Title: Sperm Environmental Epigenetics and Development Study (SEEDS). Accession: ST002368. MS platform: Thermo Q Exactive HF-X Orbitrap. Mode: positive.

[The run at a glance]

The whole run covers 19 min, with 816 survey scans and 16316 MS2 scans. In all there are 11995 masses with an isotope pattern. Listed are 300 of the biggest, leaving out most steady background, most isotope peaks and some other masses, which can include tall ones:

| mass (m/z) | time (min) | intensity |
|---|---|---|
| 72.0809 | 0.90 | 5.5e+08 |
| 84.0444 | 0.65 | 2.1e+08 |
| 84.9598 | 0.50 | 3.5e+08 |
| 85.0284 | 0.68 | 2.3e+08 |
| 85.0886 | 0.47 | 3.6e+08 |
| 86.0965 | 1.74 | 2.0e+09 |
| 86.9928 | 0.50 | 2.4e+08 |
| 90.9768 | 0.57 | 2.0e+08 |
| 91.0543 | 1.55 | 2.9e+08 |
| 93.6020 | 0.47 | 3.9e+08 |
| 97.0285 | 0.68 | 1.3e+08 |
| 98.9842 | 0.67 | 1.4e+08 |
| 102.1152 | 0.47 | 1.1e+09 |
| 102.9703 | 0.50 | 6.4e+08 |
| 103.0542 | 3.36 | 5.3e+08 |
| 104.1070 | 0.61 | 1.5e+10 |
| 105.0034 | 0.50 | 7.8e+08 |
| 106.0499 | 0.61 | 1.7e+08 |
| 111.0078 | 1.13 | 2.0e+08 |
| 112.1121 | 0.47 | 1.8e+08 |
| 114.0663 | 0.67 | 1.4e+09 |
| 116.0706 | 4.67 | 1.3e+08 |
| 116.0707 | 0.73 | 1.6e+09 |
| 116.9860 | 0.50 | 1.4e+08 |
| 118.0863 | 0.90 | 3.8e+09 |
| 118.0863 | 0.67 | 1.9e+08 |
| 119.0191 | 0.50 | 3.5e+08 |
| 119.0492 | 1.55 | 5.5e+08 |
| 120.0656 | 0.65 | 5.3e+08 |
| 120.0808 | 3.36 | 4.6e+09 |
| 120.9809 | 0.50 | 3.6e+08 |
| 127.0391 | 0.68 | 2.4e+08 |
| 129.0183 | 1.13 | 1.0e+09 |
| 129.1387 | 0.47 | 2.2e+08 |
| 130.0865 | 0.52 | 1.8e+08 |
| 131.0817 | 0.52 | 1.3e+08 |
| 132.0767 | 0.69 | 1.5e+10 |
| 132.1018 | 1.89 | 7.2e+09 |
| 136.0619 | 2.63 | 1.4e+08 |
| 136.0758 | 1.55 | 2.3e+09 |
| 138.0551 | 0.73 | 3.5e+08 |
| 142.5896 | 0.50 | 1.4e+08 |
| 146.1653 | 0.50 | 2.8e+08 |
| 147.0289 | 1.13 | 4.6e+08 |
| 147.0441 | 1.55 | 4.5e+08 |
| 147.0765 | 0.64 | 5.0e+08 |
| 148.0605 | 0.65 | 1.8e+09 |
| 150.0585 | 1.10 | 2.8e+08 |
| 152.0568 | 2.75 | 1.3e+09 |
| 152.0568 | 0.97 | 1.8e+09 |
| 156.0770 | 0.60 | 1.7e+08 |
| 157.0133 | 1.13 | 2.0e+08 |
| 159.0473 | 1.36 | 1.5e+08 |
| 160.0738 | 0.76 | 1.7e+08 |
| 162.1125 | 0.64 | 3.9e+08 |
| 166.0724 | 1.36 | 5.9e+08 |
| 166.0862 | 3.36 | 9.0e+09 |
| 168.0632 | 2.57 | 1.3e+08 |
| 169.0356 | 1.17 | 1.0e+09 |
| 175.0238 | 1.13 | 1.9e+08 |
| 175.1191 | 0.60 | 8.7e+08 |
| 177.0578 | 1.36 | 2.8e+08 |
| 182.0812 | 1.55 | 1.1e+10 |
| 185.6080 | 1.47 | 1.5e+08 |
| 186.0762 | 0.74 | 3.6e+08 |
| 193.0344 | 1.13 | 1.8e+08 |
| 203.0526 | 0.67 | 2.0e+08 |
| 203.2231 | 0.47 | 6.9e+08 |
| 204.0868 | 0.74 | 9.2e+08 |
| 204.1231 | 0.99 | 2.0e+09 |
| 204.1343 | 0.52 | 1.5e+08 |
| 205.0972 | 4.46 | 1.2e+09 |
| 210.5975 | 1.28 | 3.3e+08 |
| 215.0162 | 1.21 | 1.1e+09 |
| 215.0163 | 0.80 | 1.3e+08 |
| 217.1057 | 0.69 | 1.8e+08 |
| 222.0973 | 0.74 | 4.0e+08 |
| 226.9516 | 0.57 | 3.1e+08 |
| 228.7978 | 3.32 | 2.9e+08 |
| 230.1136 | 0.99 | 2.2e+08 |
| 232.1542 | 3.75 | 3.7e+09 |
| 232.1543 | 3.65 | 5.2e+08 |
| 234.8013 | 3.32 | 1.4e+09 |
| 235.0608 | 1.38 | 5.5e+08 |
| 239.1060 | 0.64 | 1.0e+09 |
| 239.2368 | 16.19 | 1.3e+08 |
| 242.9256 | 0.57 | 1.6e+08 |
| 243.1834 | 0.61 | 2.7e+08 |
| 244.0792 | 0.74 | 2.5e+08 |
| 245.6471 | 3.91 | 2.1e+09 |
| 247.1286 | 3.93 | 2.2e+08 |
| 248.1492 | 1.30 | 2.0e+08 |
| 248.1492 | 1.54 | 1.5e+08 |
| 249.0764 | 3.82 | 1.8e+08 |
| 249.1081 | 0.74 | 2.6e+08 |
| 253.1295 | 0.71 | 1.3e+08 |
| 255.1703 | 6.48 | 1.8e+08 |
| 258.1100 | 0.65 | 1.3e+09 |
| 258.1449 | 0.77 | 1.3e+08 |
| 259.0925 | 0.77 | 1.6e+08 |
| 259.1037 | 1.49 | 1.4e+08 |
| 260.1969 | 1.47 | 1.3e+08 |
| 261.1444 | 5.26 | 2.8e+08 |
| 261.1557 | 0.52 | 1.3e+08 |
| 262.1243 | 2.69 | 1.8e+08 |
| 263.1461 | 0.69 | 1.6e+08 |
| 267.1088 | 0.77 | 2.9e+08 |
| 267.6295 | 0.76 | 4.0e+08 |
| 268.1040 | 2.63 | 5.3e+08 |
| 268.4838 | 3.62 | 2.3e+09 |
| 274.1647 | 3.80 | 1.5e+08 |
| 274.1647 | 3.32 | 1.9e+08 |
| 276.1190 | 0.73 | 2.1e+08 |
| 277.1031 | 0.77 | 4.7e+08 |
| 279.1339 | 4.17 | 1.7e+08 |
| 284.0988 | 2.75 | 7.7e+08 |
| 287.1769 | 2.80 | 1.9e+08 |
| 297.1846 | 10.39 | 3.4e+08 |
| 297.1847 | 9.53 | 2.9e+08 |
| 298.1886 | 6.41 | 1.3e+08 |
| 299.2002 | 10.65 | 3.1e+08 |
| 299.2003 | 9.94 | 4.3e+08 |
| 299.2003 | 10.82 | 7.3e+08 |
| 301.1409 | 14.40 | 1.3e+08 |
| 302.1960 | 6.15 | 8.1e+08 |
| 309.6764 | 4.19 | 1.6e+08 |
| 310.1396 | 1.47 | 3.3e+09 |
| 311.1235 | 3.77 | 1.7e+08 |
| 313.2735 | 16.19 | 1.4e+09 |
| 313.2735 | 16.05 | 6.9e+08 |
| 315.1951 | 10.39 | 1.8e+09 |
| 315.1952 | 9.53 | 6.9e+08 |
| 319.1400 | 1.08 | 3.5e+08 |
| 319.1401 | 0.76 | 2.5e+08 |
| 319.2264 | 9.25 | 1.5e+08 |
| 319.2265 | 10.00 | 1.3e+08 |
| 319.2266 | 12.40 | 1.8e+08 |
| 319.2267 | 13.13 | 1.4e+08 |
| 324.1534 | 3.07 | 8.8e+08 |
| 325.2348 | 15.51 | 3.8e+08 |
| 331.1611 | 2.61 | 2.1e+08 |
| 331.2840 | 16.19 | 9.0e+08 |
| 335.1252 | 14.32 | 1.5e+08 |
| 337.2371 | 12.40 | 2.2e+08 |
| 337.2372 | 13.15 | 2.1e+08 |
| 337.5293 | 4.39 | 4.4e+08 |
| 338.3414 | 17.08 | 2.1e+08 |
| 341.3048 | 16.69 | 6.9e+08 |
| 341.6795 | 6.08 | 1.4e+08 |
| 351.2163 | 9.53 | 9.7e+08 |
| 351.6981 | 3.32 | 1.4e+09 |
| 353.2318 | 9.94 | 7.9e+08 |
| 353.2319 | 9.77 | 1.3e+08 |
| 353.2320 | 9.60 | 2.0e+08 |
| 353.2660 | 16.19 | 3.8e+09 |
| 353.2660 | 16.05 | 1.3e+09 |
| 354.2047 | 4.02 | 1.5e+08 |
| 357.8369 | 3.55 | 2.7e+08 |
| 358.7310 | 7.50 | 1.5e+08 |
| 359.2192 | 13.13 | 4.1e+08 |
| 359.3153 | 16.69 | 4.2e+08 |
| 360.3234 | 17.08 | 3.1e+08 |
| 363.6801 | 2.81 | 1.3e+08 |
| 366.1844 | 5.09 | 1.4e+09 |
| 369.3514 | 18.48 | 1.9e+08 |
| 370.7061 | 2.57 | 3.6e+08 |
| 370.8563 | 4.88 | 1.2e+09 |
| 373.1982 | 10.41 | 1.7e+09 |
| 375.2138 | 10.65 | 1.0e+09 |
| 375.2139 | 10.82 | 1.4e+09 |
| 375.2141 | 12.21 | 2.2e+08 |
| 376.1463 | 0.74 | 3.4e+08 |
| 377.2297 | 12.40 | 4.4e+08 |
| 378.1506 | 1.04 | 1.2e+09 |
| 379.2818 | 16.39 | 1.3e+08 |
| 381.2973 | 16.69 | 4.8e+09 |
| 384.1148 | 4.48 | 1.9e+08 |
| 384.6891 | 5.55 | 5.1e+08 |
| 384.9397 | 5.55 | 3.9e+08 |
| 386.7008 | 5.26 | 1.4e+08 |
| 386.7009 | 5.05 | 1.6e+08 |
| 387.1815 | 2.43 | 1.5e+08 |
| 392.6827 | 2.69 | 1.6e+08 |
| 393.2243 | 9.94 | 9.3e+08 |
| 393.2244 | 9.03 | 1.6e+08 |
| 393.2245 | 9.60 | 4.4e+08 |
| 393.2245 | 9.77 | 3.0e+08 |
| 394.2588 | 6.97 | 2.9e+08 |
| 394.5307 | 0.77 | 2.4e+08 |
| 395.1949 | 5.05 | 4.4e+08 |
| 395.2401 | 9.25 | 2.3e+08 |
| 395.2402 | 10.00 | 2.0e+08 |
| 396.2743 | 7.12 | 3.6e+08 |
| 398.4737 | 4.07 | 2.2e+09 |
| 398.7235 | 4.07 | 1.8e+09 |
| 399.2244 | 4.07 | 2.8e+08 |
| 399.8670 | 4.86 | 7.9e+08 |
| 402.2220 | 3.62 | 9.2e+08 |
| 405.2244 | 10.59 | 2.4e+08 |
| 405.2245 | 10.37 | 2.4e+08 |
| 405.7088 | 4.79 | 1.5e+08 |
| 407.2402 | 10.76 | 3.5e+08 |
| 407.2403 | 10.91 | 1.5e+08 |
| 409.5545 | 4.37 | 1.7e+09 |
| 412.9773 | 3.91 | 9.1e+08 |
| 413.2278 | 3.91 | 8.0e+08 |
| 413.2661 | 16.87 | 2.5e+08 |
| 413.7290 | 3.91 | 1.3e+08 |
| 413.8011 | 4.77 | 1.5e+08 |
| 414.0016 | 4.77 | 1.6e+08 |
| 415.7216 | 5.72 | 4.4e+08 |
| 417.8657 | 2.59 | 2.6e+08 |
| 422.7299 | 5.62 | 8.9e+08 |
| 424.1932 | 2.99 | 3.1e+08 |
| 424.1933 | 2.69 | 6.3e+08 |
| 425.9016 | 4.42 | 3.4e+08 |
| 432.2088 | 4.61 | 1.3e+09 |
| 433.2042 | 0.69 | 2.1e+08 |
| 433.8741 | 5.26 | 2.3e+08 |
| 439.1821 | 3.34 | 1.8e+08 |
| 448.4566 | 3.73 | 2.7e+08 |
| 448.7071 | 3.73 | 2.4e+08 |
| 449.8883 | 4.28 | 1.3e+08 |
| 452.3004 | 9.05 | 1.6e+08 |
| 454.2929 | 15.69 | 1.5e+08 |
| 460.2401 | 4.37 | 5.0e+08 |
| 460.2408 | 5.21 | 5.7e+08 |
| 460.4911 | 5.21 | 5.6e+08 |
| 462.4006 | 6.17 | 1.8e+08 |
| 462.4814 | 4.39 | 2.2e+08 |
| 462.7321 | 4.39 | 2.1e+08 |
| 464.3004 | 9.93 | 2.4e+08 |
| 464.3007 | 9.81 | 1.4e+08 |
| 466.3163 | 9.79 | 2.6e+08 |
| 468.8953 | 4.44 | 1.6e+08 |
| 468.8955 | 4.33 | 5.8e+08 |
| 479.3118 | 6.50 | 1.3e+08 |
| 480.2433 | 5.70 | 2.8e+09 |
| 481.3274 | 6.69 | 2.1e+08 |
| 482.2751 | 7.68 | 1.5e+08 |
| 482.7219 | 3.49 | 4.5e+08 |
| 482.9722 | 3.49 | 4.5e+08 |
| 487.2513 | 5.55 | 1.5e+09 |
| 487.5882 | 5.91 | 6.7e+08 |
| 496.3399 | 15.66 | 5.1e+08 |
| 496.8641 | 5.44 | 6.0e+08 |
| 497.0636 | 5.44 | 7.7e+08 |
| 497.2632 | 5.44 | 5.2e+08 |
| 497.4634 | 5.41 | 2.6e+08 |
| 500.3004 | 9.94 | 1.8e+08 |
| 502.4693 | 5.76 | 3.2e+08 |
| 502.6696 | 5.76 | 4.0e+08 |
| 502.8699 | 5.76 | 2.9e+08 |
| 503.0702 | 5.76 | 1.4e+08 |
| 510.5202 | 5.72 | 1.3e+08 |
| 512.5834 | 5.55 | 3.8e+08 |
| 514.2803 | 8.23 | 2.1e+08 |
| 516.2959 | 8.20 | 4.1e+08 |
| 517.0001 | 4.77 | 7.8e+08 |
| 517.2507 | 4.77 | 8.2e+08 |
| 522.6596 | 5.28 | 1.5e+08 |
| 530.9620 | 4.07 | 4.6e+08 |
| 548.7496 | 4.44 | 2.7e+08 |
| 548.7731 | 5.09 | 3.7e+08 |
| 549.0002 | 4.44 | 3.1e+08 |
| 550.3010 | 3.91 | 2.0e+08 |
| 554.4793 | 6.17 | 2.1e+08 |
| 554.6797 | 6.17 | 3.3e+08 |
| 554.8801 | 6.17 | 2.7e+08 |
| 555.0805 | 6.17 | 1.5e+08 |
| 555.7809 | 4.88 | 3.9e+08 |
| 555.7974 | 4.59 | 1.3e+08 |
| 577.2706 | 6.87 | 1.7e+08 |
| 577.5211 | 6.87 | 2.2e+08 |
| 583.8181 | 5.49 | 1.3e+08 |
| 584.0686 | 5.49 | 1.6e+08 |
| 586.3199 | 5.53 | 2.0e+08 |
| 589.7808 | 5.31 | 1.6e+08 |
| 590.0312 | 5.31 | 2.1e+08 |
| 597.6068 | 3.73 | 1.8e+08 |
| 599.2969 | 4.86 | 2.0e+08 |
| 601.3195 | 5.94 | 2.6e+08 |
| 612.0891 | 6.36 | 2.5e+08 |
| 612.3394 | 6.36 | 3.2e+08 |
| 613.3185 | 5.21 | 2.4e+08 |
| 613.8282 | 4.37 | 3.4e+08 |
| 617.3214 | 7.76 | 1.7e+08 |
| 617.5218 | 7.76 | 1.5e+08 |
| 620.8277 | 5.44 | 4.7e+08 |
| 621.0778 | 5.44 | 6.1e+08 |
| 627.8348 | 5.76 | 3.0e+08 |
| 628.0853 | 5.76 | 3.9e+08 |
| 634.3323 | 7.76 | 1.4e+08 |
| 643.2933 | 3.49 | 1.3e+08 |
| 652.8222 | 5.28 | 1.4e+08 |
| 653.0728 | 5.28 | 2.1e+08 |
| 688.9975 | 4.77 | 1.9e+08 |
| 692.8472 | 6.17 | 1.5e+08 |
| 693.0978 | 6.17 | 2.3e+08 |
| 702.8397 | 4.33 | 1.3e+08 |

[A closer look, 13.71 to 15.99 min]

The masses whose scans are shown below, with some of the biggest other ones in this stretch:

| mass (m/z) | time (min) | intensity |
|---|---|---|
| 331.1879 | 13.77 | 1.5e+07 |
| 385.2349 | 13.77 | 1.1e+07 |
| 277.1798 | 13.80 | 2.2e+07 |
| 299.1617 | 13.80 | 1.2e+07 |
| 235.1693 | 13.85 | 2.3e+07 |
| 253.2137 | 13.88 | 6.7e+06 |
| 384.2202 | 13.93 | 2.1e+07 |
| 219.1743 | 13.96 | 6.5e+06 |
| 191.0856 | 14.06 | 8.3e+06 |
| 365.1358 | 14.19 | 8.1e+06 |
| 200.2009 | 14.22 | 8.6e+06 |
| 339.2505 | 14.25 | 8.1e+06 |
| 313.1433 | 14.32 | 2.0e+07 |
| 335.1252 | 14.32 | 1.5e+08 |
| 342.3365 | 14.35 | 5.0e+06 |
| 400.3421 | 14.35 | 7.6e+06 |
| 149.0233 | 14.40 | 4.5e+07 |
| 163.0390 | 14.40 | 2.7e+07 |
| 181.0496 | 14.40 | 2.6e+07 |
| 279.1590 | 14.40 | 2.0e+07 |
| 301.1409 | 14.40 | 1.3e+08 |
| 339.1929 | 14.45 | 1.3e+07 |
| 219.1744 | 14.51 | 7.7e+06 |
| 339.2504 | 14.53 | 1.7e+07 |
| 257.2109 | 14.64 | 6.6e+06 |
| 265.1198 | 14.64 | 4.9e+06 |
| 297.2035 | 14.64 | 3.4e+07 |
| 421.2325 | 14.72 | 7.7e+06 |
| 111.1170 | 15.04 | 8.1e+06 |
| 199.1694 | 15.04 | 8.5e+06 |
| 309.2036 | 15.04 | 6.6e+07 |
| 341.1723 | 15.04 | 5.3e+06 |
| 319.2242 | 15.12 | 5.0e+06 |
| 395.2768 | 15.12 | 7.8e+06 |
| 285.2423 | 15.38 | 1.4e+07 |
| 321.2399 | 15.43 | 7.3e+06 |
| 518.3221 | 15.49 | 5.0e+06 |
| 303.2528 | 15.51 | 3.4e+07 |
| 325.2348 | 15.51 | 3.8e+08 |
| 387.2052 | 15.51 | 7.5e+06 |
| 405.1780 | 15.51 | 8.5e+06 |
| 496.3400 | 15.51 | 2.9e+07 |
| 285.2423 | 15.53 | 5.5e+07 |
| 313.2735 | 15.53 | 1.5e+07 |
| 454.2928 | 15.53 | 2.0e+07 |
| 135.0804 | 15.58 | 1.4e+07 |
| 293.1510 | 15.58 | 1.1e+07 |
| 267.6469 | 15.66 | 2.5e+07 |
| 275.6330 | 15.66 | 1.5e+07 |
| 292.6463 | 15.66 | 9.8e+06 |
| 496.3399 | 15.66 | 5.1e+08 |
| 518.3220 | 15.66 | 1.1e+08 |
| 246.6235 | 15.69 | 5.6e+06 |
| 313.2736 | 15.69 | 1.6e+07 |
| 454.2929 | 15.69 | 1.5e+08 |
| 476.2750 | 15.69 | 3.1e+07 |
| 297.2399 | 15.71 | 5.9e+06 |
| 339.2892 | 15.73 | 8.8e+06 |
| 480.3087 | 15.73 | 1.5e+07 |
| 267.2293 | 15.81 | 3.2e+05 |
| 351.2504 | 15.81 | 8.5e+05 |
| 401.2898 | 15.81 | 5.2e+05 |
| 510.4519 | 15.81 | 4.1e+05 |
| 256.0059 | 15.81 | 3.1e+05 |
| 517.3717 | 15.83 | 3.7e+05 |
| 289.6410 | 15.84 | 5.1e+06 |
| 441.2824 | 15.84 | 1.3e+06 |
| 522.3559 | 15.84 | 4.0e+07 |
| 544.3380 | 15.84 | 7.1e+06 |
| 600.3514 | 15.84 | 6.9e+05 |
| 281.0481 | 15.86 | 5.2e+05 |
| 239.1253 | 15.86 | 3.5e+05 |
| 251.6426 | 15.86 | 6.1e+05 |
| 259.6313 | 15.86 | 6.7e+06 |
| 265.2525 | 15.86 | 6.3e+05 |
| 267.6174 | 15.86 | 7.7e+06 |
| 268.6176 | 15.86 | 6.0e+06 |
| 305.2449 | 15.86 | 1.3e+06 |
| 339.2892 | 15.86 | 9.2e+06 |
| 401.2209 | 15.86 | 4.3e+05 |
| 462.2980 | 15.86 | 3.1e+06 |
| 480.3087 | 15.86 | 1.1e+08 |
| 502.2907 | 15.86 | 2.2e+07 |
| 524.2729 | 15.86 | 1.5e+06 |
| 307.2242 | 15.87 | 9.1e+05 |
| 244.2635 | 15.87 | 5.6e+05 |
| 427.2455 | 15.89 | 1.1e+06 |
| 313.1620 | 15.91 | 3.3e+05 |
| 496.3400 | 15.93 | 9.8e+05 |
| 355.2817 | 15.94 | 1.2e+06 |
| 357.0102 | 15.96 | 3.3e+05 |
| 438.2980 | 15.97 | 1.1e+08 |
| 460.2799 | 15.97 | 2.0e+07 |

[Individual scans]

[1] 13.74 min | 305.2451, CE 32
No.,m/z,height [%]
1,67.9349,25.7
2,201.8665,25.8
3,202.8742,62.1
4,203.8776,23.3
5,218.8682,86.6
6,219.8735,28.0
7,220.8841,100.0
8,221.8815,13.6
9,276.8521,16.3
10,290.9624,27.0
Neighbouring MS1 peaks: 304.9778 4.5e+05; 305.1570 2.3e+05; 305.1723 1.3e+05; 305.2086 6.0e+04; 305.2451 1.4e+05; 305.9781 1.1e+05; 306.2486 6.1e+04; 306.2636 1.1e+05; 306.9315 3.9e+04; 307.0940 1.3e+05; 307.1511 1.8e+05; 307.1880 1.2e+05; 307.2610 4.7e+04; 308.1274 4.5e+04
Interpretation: Tentative composition C18H34NaO2+. This ion alone may not settle the call. Some main peaks are unassigned, so the spectrum may be mixed. The spectrum may be mixed.

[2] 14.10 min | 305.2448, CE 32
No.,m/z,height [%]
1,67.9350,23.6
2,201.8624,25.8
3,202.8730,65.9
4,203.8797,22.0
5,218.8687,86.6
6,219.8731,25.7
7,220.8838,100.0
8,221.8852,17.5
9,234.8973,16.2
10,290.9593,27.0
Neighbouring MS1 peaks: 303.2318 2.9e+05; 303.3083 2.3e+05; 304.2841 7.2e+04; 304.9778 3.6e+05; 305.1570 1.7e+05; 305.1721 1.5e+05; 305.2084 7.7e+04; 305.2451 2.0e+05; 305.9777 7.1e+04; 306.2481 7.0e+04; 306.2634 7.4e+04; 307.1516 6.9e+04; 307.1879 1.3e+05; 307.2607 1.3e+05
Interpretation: Composition C18H34NaO2+; not identified further. This ion alone may not settle the call. Some main peaks are unassigned, so the spectrum may be mixed. The spectrum may be mixed.

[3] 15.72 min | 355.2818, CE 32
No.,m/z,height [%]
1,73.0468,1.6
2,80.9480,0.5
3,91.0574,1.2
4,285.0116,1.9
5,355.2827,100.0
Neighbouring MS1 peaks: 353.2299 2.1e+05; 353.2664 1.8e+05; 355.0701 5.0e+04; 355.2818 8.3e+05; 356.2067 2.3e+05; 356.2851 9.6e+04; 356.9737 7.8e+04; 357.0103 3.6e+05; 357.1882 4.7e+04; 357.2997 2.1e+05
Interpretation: Reads as siloxane background ion. Confidence 0.95.

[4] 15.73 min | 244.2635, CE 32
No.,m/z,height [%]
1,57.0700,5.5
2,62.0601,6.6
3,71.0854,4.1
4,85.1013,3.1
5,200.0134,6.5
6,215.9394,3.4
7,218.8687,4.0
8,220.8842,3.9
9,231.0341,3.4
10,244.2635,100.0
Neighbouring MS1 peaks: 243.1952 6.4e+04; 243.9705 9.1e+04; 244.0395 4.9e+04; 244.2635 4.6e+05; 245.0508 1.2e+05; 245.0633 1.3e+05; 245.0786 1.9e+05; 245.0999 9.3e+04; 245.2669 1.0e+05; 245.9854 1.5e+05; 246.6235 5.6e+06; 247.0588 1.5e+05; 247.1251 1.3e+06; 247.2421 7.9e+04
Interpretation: Ion C15H34NO+, likely [M+H]+ of C15H33NO; structure open.

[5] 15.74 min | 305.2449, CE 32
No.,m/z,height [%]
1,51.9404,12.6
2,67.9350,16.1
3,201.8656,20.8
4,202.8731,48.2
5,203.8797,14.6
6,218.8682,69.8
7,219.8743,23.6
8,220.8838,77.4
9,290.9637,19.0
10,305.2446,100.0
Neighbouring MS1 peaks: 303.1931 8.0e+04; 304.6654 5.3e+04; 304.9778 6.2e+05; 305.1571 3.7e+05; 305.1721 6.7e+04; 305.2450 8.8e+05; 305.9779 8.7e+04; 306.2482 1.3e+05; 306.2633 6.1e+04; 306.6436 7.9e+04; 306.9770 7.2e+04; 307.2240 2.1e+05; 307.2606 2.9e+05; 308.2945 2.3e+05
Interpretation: Composition C18H34NaO2+; not identified further. This ion alone may not settle the call. Some main peaks are unassigned, so the spectrum may be mixed. The spectrum may be mixed.

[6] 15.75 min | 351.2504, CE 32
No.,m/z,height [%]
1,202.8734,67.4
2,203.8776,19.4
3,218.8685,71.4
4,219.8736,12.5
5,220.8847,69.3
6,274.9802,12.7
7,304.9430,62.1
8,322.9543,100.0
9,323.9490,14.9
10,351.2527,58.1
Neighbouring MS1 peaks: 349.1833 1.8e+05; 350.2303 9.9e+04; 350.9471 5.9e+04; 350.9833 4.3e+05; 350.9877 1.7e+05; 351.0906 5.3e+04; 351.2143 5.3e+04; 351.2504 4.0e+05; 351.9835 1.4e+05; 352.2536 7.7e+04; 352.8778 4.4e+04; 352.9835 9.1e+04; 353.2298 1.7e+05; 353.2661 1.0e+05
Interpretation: Tentative composition C19H36NaO4+. This ion alone may not settle the call. Some main peaks are unassigned, so the spectrum may be mixed. The spectrum may be mixed.

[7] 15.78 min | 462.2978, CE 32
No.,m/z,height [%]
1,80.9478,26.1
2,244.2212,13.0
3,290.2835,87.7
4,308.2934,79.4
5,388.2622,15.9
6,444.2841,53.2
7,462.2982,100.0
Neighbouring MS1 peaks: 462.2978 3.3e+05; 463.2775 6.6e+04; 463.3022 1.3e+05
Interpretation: Composition C23H45NO6P+; not identified further. A better scan would help confirm this.

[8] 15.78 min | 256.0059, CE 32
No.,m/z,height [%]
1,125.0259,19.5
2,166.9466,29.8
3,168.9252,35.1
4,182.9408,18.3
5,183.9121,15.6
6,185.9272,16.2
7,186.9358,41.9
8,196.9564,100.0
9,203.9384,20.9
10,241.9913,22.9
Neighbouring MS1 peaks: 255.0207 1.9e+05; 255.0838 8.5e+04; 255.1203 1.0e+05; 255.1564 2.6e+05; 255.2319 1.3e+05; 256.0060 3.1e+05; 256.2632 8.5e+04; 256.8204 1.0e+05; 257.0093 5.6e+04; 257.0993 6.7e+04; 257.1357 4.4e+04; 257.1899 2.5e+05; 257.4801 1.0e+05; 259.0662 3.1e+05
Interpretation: Reads as inorganic or metal-containing ion. Confidence 0.80.

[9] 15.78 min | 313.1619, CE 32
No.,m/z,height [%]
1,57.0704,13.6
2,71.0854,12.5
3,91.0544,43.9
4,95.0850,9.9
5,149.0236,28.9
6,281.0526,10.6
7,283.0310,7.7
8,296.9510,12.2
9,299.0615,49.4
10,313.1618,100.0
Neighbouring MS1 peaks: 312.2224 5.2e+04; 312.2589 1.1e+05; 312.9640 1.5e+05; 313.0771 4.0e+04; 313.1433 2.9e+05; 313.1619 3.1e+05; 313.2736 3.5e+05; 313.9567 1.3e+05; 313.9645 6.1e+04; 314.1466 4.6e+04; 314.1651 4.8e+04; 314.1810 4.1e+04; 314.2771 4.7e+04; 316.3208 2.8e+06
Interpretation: Fragments with one fitting formula: 91.0544 C7H7+, 71.0854 C5H11+, 57.0704 C4H9+. The spectrum may be mixed.

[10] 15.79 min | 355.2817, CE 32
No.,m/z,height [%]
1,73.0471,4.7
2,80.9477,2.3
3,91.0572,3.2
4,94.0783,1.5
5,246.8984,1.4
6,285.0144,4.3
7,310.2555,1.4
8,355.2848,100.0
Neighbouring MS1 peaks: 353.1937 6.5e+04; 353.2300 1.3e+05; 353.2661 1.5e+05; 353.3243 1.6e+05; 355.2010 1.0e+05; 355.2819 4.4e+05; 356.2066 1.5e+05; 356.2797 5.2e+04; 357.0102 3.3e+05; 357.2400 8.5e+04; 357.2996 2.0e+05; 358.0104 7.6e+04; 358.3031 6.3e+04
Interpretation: Reads as siloxane background ion. Confidence 0.95.

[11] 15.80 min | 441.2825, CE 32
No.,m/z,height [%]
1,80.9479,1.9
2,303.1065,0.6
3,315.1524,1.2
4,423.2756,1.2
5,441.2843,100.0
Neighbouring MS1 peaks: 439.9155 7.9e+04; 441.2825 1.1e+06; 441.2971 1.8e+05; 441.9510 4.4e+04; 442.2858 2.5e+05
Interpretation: Composition C22H42NaO7+; not identified further. This ion alone may not settle the call.

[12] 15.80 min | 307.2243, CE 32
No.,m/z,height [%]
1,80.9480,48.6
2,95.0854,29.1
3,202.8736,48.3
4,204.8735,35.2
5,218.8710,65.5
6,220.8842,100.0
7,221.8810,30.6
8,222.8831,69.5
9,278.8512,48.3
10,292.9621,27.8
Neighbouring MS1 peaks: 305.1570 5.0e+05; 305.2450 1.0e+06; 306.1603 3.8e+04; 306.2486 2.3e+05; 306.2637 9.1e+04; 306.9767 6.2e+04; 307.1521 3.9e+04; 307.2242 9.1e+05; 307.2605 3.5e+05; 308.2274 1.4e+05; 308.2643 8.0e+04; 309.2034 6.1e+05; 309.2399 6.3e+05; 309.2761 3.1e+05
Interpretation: Fragments with one fitting formula: 95.0854 C7H11+.

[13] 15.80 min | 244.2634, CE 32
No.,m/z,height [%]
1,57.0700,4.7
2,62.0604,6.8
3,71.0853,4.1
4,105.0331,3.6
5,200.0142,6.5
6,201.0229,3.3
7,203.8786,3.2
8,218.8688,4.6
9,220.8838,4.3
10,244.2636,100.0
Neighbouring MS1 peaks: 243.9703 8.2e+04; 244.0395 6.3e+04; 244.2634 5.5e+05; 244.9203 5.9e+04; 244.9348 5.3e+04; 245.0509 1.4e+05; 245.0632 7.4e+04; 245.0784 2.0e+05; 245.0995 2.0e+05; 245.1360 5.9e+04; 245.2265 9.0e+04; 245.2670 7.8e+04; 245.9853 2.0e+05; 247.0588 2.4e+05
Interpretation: Ion C15H34NO+, likely [M+H]+ of C15H33NO; structure open.

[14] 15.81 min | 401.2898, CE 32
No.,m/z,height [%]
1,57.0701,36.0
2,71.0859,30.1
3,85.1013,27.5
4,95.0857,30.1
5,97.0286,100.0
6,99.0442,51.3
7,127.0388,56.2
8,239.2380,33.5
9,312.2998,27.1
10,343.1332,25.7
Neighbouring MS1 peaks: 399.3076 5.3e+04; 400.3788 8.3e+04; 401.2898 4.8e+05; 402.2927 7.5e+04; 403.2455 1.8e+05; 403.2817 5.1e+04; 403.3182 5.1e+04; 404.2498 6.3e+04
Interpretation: Composition C22H41O6+; not identified further. Confidence 1.00.
Peak assignments:
239.2380 = C16H31O+ (C6H10O5 lost)
127.0388 = C6H7O3+
99.0442 = C5H7O2+
97.0286 = C5H5O2+
95.0857 = C7H11+
85.1013 = C6H13+
71.0859 = C5H11+
57.0701 = C4H9+

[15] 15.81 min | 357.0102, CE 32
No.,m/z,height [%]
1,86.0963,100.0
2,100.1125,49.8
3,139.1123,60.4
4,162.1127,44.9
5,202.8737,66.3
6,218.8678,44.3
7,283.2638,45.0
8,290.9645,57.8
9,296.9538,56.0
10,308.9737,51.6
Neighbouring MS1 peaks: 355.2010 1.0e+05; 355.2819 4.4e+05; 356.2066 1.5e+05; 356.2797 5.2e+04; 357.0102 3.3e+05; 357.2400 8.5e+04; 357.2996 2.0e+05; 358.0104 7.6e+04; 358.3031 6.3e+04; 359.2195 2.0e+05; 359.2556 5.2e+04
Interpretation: Reads as inorganic or metal-containing ion. Confidence 0.80. The spectrum may be mixed.

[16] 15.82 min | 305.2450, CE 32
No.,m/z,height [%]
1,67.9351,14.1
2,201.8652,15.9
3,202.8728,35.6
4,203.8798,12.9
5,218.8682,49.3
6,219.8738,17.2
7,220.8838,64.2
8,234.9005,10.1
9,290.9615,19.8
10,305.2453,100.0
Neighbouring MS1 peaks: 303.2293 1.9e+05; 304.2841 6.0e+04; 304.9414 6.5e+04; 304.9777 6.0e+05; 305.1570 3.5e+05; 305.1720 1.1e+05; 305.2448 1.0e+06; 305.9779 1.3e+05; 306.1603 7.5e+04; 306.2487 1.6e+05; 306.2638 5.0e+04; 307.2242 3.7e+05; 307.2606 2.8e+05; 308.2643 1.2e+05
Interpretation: Composition C18H34NaO2+; not identified further. This ion alone may not settle the call. Some main peaks are unassigned, so the spectrum may be mixed. The spectrum may be mixed.

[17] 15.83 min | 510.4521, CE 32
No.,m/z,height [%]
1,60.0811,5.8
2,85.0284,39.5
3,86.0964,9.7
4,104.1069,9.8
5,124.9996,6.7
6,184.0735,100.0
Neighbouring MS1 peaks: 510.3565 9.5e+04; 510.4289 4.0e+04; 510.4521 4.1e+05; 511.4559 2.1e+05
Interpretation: Fragments with one fitting formula: 104.1069 C5H14NO+, 86.0964 C5H12N+, 85.0284 C4H5O2+, 60.0811 C3H10N+.

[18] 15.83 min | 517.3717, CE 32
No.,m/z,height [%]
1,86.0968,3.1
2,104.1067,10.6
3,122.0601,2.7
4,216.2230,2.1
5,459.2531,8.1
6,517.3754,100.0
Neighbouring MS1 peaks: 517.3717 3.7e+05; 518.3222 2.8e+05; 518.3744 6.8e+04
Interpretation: Fragments with one fitting formula: 122.0601 C7H8NO+, 104.1067 C5H14NO+, 86.0968 C5H12N+.

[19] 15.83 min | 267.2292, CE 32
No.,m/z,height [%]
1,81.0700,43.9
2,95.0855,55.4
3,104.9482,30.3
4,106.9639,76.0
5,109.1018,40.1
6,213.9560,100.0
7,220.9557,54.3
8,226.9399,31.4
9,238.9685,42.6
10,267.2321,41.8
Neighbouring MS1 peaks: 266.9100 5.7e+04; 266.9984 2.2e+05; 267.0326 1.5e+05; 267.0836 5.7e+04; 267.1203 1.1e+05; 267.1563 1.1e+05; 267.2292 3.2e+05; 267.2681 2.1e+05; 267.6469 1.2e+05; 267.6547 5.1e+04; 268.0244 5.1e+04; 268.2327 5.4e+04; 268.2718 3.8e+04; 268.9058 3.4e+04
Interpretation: Unassigned. The spectrum may be mixed.

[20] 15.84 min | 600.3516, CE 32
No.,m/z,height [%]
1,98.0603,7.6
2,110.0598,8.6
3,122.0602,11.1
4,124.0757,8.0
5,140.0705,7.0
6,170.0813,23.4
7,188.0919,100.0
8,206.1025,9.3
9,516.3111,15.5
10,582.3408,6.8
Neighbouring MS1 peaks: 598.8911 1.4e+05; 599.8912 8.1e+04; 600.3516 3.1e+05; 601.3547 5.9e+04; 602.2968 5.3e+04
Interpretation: Fragments with one fitting formula: 170.0813 C8H12NO3+, 140.0705 C7H10NO2+, 124.0757 C7H10NO+, 122.0602 C7H8NO+, 110.0598 C6H8NO+, 98.0603 C5H8NO+.

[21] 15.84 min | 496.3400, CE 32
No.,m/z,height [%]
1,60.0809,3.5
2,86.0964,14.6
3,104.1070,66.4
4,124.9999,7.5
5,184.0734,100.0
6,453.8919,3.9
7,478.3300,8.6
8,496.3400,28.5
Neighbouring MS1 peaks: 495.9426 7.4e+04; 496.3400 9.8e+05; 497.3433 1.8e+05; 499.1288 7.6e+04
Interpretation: lysophosphatidylcholine; LPC 16:0; C24H50NO7P; [M+H]+.
Peak assignments:
496.3400 = precursor
478.3300 = C24H49NO6P+ (H2O lost)
184.0734 = C5H15NO4P+
124.9999 = C2H6O4P+
104.1070 = C5H14NO+
86.0964 = C5H12N+

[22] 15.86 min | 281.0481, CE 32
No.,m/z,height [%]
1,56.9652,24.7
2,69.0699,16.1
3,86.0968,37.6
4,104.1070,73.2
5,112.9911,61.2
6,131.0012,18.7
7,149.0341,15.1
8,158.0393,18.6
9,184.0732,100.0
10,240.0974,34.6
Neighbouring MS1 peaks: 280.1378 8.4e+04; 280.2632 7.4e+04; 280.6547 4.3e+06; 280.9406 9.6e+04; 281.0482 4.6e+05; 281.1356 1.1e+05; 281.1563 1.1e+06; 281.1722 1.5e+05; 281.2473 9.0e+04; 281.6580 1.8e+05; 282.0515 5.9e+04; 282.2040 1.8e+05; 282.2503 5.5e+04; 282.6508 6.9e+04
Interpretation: Reads as inorganic or metal-containing ion. A better scan would help confirm this. Confidence 0.78. The spectrum may be mixed.

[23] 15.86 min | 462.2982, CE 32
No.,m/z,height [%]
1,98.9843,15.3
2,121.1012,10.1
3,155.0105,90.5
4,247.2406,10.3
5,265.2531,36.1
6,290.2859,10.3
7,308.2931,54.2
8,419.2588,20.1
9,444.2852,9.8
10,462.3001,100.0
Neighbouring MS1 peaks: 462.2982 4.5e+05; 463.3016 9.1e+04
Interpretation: A weak lead: LPE 18:1, C23H46NO7P, [M+H-H2O]+. This ion alone may not settle the call. Confidence 0.54.
Peak assignments:
462.3001 = precursor
265.2531 = C18H33O+ (C5H12NO5P lost)
155.0105 = C3H8O5P+
121.1012 = C9H13+
98.9843 = H4O4P+

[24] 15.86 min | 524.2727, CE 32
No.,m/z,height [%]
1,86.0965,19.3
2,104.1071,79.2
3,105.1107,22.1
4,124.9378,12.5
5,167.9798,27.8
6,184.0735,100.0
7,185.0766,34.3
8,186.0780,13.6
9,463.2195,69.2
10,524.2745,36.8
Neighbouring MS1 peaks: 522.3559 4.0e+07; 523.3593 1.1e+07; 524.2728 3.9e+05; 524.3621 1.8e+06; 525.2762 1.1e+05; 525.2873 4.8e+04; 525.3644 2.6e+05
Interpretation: Fragments with one fitting formula: 104.1071 C5H14NO+, 86.0965 C5H12N+. The spectrum may be mixed.

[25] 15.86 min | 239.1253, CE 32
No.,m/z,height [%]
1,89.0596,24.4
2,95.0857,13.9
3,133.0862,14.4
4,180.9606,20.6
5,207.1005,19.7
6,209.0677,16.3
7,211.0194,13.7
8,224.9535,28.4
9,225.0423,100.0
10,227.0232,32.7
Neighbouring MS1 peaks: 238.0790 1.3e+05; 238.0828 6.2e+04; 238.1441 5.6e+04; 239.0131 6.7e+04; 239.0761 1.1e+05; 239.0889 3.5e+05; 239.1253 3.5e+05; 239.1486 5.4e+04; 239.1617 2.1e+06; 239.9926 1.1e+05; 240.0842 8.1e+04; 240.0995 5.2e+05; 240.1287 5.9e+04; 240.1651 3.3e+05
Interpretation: Reads as metal adduct ion. Confidence 0.92. The spectrum may be mixed.

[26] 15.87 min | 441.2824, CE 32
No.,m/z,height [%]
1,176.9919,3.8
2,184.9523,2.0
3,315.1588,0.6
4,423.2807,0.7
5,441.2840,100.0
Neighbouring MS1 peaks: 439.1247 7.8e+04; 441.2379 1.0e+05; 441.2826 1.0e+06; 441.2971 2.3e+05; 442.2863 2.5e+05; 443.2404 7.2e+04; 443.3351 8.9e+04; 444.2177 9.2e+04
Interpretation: Composition C22H42NaO7+; not identified further. This ion alone may not settle the call.

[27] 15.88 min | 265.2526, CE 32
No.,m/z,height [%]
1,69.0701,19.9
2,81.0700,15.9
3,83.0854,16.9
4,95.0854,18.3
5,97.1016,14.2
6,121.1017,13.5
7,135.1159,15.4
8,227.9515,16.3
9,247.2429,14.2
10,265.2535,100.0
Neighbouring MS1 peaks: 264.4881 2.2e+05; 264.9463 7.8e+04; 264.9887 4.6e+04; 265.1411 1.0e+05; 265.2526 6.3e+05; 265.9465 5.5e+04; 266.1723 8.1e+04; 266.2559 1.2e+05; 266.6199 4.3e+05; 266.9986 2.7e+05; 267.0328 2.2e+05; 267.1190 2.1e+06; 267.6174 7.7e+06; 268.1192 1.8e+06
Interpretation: Appears at about the same time as scan 23, which has this ion among its fragments, so it may be a piece formed before the scan. Going by this scan only: Ion C18H33O+, likely [M+H-H2O]+ of C18H34O2; structure open. Confidence 0.88.
Peak assignments:
265.2535 = precursor
247.2429 = C18H31+ (H2O lost)
121.1017 = C9H13+ (C9H20O lost)
97.1016 = C7H13+ (C11H20O lost)
95.0854 = C7H11+ (C11H22O lost)
83.0854 = C6H11+ (C12H22O lost)
81.0700 = C6H9+ (C12H24O lost)
69.0701 = C5H9+ (C13H24O lost)

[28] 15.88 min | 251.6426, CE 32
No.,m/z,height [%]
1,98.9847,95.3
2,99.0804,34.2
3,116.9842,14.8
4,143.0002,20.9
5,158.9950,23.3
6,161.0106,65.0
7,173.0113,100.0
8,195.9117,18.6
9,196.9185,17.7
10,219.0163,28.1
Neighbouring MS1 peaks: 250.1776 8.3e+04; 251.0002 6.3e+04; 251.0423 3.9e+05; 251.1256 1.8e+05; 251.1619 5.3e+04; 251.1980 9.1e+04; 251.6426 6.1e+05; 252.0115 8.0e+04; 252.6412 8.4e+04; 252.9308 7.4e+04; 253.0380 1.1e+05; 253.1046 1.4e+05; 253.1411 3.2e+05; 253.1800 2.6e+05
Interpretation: Unknown. The spectrum may be mixed.

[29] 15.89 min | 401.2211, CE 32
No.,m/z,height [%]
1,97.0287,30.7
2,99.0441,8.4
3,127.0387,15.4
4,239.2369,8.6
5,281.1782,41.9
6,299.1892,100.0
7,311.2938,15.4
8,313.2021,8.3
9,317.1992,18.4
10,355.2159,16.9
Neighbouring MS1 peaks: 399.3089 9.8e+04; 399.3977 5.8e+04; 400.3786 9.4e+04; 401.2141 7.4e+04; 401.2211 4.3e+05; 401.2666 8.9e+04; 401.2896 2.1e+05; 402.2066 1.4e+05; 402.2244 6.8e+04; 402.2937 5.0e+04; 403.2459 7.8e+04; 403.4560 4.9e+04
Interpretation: Precursor loses CH2O2 to 355.2159. Fragments with one fitting formula: 127.0387 C6H7O3+, 99.0441 C5H7O2+, 97.0287 C5H5O2+. Candidate ion formulas, none certain: C18H33N4O4S+ 0.26.

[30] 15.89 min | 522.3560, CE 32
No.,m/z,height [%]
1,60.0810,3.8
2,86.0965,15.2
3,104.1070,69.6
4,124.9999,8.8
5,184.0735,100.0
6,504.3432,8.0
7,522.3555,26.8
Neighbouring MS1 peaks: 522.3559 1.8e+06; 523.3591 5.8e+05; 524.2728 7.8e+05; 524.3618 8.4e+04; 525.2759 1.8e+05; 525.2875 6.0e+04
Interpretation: Level 3: LPC 18:1 | C26H52NO7P | [M+H]+. Double-bond position and branching are not determined.
Peak assignments:
522.3555 = precursor
184.0735 = C5H15NO4P+
124.9999 = C2H6O4P+
104.1070 = C5H14NO+
86.0965 = C5H12N+

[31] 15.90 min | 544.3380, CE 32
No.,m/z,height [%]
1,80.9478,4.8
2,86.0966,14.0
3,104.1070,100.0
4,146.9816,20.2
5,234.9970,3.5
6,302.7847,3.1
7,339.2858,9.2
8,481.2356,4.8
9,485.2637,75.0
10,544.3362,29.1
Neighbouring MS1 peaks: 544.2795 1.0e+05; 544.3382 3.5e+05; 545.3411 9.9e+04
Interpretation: Elutes with scan 30, and together they fit one molecule, C26H52NO7P, as [M+H]+ there and [M+Na]+ here. [M+Na]+ of LPC 18:1, C26H52NO7P; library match, given at the level the spectrum supports. Double-bond position and branching are not determined. Belongs to lysophosphatidylcholine.
Peak assignments:
544.3362 = precursor
485.2637 = C23H43NaO7P+ (C3H9N lost)
146.9816 = C2H5NaO4P+
104.1070 = C5H14NO+
86.0966 = C5H12N+

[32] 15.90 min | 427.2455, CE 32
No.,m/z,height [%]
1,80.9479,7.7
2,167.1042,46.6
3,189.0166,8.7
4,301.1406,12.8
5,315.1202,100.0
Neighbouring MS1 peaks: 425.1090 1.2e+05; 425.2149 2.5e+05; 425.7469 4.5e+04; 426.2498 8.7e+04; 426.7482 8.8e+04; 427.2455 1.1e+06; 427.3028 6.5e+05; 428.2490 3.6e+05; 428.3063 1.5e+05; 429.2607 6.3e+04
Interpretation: Ion C24H36NaO5+, likely [M+Na]+ of C24H36O5; structure open. Confidence 0.96. Class: Benzene and substituted derivatives.
Structure candidates for C24H36O5 [M+Na]+, most likely first:
CCCCC(CC)COC(=O)c1ccccc1C(=O)OCC(CC)CCC(C)=O (in silico) 0.08
2-O-octanoyl 1-O-octyl benzene-1,2-dicarboxylate, CCCCCCCCOC(=O)c1ccccc1C(=O)OC(=O)CCCCCCC 0.05
something else 0.87
Peak assignments:
315.1202 = C16H20NaO5+ (C8H16 lost)
301.1406 = C16H22NaO4+ (C8H14O lost)
189.0166 = C8H6NaO4+
167.1042 = C8H16NaO2+

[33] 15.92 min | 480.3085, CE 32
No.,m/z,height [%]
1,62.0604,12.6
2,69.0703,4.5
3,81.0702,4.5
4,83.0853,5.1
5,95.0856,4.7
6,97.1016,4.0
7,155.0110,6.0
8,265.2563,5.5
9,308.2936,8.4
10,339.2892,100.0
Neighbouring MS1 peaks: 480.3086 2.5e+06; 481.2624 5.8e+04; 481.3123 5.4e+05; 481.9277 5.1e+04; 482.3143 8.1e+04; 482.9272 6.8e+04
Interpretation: Fragments are those of a lysophosphatidylethanolamine. Mass fits LPE 18:1, C23H46NO7P, as [M+H]+. Double-bond position and branching are not determined.
Peak assignments:
339.2892 = C21H39O3+ (C2H8NO4P lost)
155.0110 = C3H8O5P+
95.0856 = C7H11+
83.0853 = C6H11+
81.0702 = C6H9+
69.0703 = C5H9+
62.0604 = C2H8NO+

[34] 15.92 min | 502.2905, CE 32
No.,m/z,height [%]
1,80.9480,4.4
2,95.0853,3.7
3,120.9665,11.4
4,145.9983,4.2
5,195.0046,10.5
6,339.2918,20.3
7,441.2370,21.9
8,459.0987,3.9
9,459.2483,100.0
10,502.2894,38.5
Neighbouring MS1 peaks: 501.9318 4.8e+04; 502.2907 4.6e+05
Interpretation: Comes out with scan 33, and the two masses fit one molecule, C23H46NO7P, as [M+H]+ there and [M+Na]+ here. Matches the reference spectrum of LPE 18:1: C23H46NO7P, ion [M+Na]+. Double-bond position and branching are not determined. Compound class: lysophosphatidylethanolamine.
Peak assignments:
502.2894 = precursor
459.2483 = C21H41NaO7P+ (C2H5N lost)
441.2370 = C21H39NaO6P+ (C2H7NO lost)
145.9983 = C2H6NNaO3P+

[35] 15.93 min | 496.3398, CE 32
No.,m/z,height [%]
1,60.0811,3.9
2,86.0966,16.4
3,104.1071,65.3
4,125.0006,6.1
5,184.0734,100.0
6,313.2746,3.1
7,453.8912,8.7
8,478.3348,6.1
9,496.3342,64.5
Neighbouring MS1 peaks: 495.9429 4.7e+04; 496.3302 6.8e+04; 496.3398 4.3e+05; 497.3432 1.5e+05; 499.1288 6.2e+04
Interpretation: lysophosphatidylcholine; LPC 16:0; C24H50NO7P; [M+H]+.
Peak assignments:
184.0734 = C5H15NO4P+
125.0006 = C2H6O4P+
104.1071 = C5H14NO+
86.0966 = C5H12N+

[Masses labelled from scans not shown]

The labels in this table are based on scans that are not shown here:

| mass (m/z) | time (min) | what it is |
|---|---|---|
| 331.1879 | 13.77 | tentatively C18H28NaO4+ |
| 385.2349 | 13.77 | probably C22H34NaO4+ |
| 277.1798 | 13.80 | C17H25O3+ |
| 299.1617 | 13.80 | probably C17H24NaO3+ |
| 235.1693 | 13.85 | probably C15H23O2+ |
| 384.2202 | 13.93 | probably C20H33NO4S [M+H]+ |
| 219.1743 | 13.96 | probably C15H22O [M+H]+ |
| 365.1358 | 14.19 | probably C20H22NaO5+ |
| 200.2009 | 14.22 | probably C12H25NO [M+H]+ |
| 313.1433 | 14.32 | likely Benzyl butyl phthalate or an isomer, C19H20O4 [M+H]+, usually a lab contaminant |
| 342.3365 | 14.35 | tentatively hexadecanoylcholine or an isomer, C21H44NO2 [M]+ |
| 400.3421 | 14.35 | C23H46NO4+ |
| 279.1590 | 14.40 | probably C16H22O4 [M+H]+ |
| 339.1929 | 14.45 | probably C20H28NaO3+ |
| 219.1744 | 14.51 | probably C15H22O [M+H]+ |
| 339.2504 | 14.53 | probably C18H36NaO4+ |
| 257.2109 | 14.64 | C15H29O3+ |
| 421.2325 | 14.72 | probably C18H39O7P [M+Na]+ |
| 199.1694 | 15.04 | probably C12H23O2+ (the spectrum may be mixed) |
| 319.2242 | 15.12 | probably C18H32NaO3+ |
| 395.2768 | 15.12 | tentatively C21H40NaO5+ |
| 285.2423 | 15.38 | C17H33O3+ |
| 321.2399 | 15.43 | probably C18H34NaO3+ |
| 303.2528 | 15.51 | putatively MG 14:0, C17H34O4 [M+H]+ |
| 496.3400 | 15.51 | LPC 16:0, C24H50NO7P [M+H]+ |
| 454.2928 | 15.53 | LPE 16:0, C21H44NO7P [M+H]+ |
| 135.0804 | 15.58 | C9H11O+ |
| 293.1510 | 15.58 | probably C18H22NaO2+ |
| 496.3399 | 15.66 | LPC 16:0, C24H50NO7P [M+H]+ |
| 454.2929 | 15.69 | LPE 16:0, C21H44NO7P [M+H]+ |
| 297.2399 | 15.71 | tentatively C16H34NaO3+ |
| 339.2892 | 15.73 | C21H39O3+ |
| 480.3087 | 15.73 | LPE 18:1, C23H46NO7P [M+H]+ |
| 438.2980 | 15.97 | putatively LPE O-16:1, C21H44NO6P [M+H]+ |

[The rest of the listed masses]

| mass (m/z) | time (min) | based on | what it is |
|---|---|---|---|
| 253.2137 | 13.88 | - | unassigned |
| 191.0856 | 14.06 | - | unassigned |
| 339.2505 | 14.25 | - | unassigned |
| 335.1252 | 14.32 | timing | probably [M+Na]+ of the molecule that gives 313.1433 (likely Benzyl butyl phthalate or an isomer), usually a lab contaminant |
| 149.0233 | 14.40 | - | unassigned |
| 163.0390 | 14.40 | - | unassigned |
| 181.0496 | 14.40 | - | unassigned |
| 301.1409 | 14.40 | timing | probably [M+Na]+ of the molecule that gives 279.1590 (C16H22O4) |
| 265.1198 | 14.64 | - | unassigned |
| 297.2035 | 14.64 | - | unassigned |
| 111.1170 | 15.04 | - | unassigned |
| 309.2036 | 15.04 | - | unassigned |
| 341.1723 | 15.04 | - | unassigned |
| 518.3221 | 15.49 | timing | probably [M+Na]+ of the molecule that gives 496.3400 (LPC 16:0) |
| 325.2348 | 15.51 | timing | probably [M+Na]+ of the molecule that gives 303.2528 (putatively MG 14:0) |
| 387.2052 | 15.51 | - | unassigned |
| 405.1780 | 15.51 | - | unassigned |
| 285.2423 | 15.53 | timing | probably [M+H-H2O]+ of the molecule that gives 303.2528 (putatively MG 14:0) |
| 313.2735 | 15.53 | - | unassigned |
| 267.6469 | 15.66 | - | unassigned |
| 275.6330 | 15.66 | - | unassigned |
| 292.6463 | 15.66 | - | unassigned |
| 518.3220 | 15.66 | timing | probably [M+Na]+ of the molecule that gives 496.3399 (LPC 16:0) |
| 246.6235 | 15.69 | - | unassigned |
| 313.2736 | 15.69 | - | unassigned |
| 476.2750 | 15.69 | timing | probably [M+Na]+ of the molecule that gives 454.2929 (LPE 16:0) |
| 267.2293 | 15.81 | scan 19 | unassigned |
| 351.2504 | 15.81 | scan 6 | tentatively C19H36NaO4+ (the spectrum may be mixed) |
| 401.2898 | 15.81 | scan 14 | C22H41O6+ |
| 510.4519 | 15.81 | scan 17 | unassigned |
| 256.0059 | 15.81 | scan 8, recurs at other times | probably an inorganic or metal-containing ion (perhaps background, or a peak's tail) |
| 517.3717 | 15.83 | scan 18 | unassigned |
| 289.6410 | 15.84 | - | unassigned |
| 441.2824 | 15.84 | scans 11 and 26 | probably C22H42NaO7+ |
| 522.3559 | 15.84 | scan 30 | LPC 18:1, C26H52NO7P [M+H]+ |
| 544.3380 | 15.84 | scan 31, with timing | probably [M+Na]+ of the molecule that gives 522.3559 (LPC 18:1) |
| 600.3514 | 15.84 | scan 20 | unassigned |
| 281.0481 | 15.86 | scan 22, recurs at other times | probably an inorganic or metal-containing ion (perhaps background, or a peak's tail) |
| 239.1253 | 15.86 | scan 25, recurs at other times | probably a metal adduct ion (perhaps background, or a peak's tail) |
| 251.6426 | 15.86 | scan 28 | unassigned |
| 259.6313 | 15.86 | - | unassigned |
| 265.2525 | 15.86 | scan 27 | probably C18H34O2 [M+H-H2O]+ |
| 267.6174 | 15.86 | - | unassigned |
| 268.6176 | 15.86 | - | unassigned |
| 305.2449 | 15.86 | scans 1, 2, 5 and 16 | tentatively C18H34NaO2+ (the spectrum may be mixed) |
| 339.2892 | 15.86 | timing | probably an in-source fragment of the molecule that gives 480.3087 (LPE 18:1) |
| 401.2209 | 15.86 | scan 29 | unassigned |
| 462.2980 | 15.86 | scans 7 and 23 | tentatively LPE 18:1, C23H46NO7P [M+H-H2O]+ |
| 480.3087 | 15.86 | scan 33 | LPE 18:1, C23H46NO7P [M+H]+ |
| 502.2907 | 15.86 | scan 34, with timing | probably [M+Na]+ of the molecule that gives 480.3087 (LPE 18:1) |
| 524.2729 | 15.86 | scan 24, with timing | probably [M+2Na-H]+ of the molecule that gives 480.3087 (LPE 18:1) |
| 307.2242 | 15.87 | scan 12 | unassigned |
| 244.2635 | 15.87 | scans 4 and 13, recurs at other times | probably C15H33NO [M+H]+ (perhaps background, or a peak's tail) |
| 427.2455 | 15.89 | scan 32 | probably C24H36O5 [M+Na]+ |
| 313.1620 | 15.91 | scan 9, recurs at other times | unassigned (perhaps background, or a peak's tail) |
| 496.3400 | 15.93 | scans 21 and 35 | LPC 16:0, C24H50NO7P [M+H]+ |
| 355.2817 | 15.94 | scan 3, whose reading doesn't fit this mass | unassigned |
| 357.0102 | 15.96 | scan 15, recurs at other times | probably an inorganic or metal-containing ion (perhaps background, or a peak's tail) |
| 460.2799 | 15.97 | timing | probably [M+Na]+ of the molecule that gives 438.2980 (putatively LPE O-16:1) |

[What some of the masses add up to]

- At 14.32 min, 2 masses probably come from one molecule, likely Benzyl butyl phthalate or an isomer (C19H20O4), usually a lab contaminant: 313.1433 [M+H]+ and 335.1252 [M+Na]+.
- At 14.40 min, 2 masses probably come from one molecule, C16H22O4: 279.1590 [M+H]+ and 301.1409 [M+Na]+.
- At 15.51 min, 3 masses probably come from one molecule, putatively MG 14:0 (C17H34O4): 303.2528 [M+H]+, 325.2348 [M+Na]+ and 285.2423 [M+H-H2O]+.
- At 15.51 min, 2 masses probably come from one molecule, LPC 16:0 (C24H50NO7P): 496.3400 [M+H]+ and 518.3221 [M+Na]+.
- At 15.66 min, 2 masses probably come from one molecule, LPC 16:0 (C24H50NO7P): 496.3399 [M+H]+ and 518.3220 [M+Na]+.
- At 15.69 min, 2 masses probably come from one molecule, LPE 16:0 (C21H44NO7P): 454.2929 [M+H]+ and 476.2750 [M+Na]+.
- At 15.84 min, 2 masses probably come from one molecule, LPC 18:1 (C26H52NO7P): 522.3559 [M+H]+ and 544.3380 [M+Na]+.
- At 15.86 min, 4 masses probably come from one molecule, LPE 18:1 (C23H46NO7P): 480.3087 [M+H]+, 502.2907 [M+Na]+, 524.2729 [M+2Na-H]+ and 339.2892 fragment.
- At 15.97 min, 2 masses probably come from one molecule, putatively LPE O-16:1 (C21H44NO6P): 438.2980 [M+H]+ and 460.2799 [M+Na]+.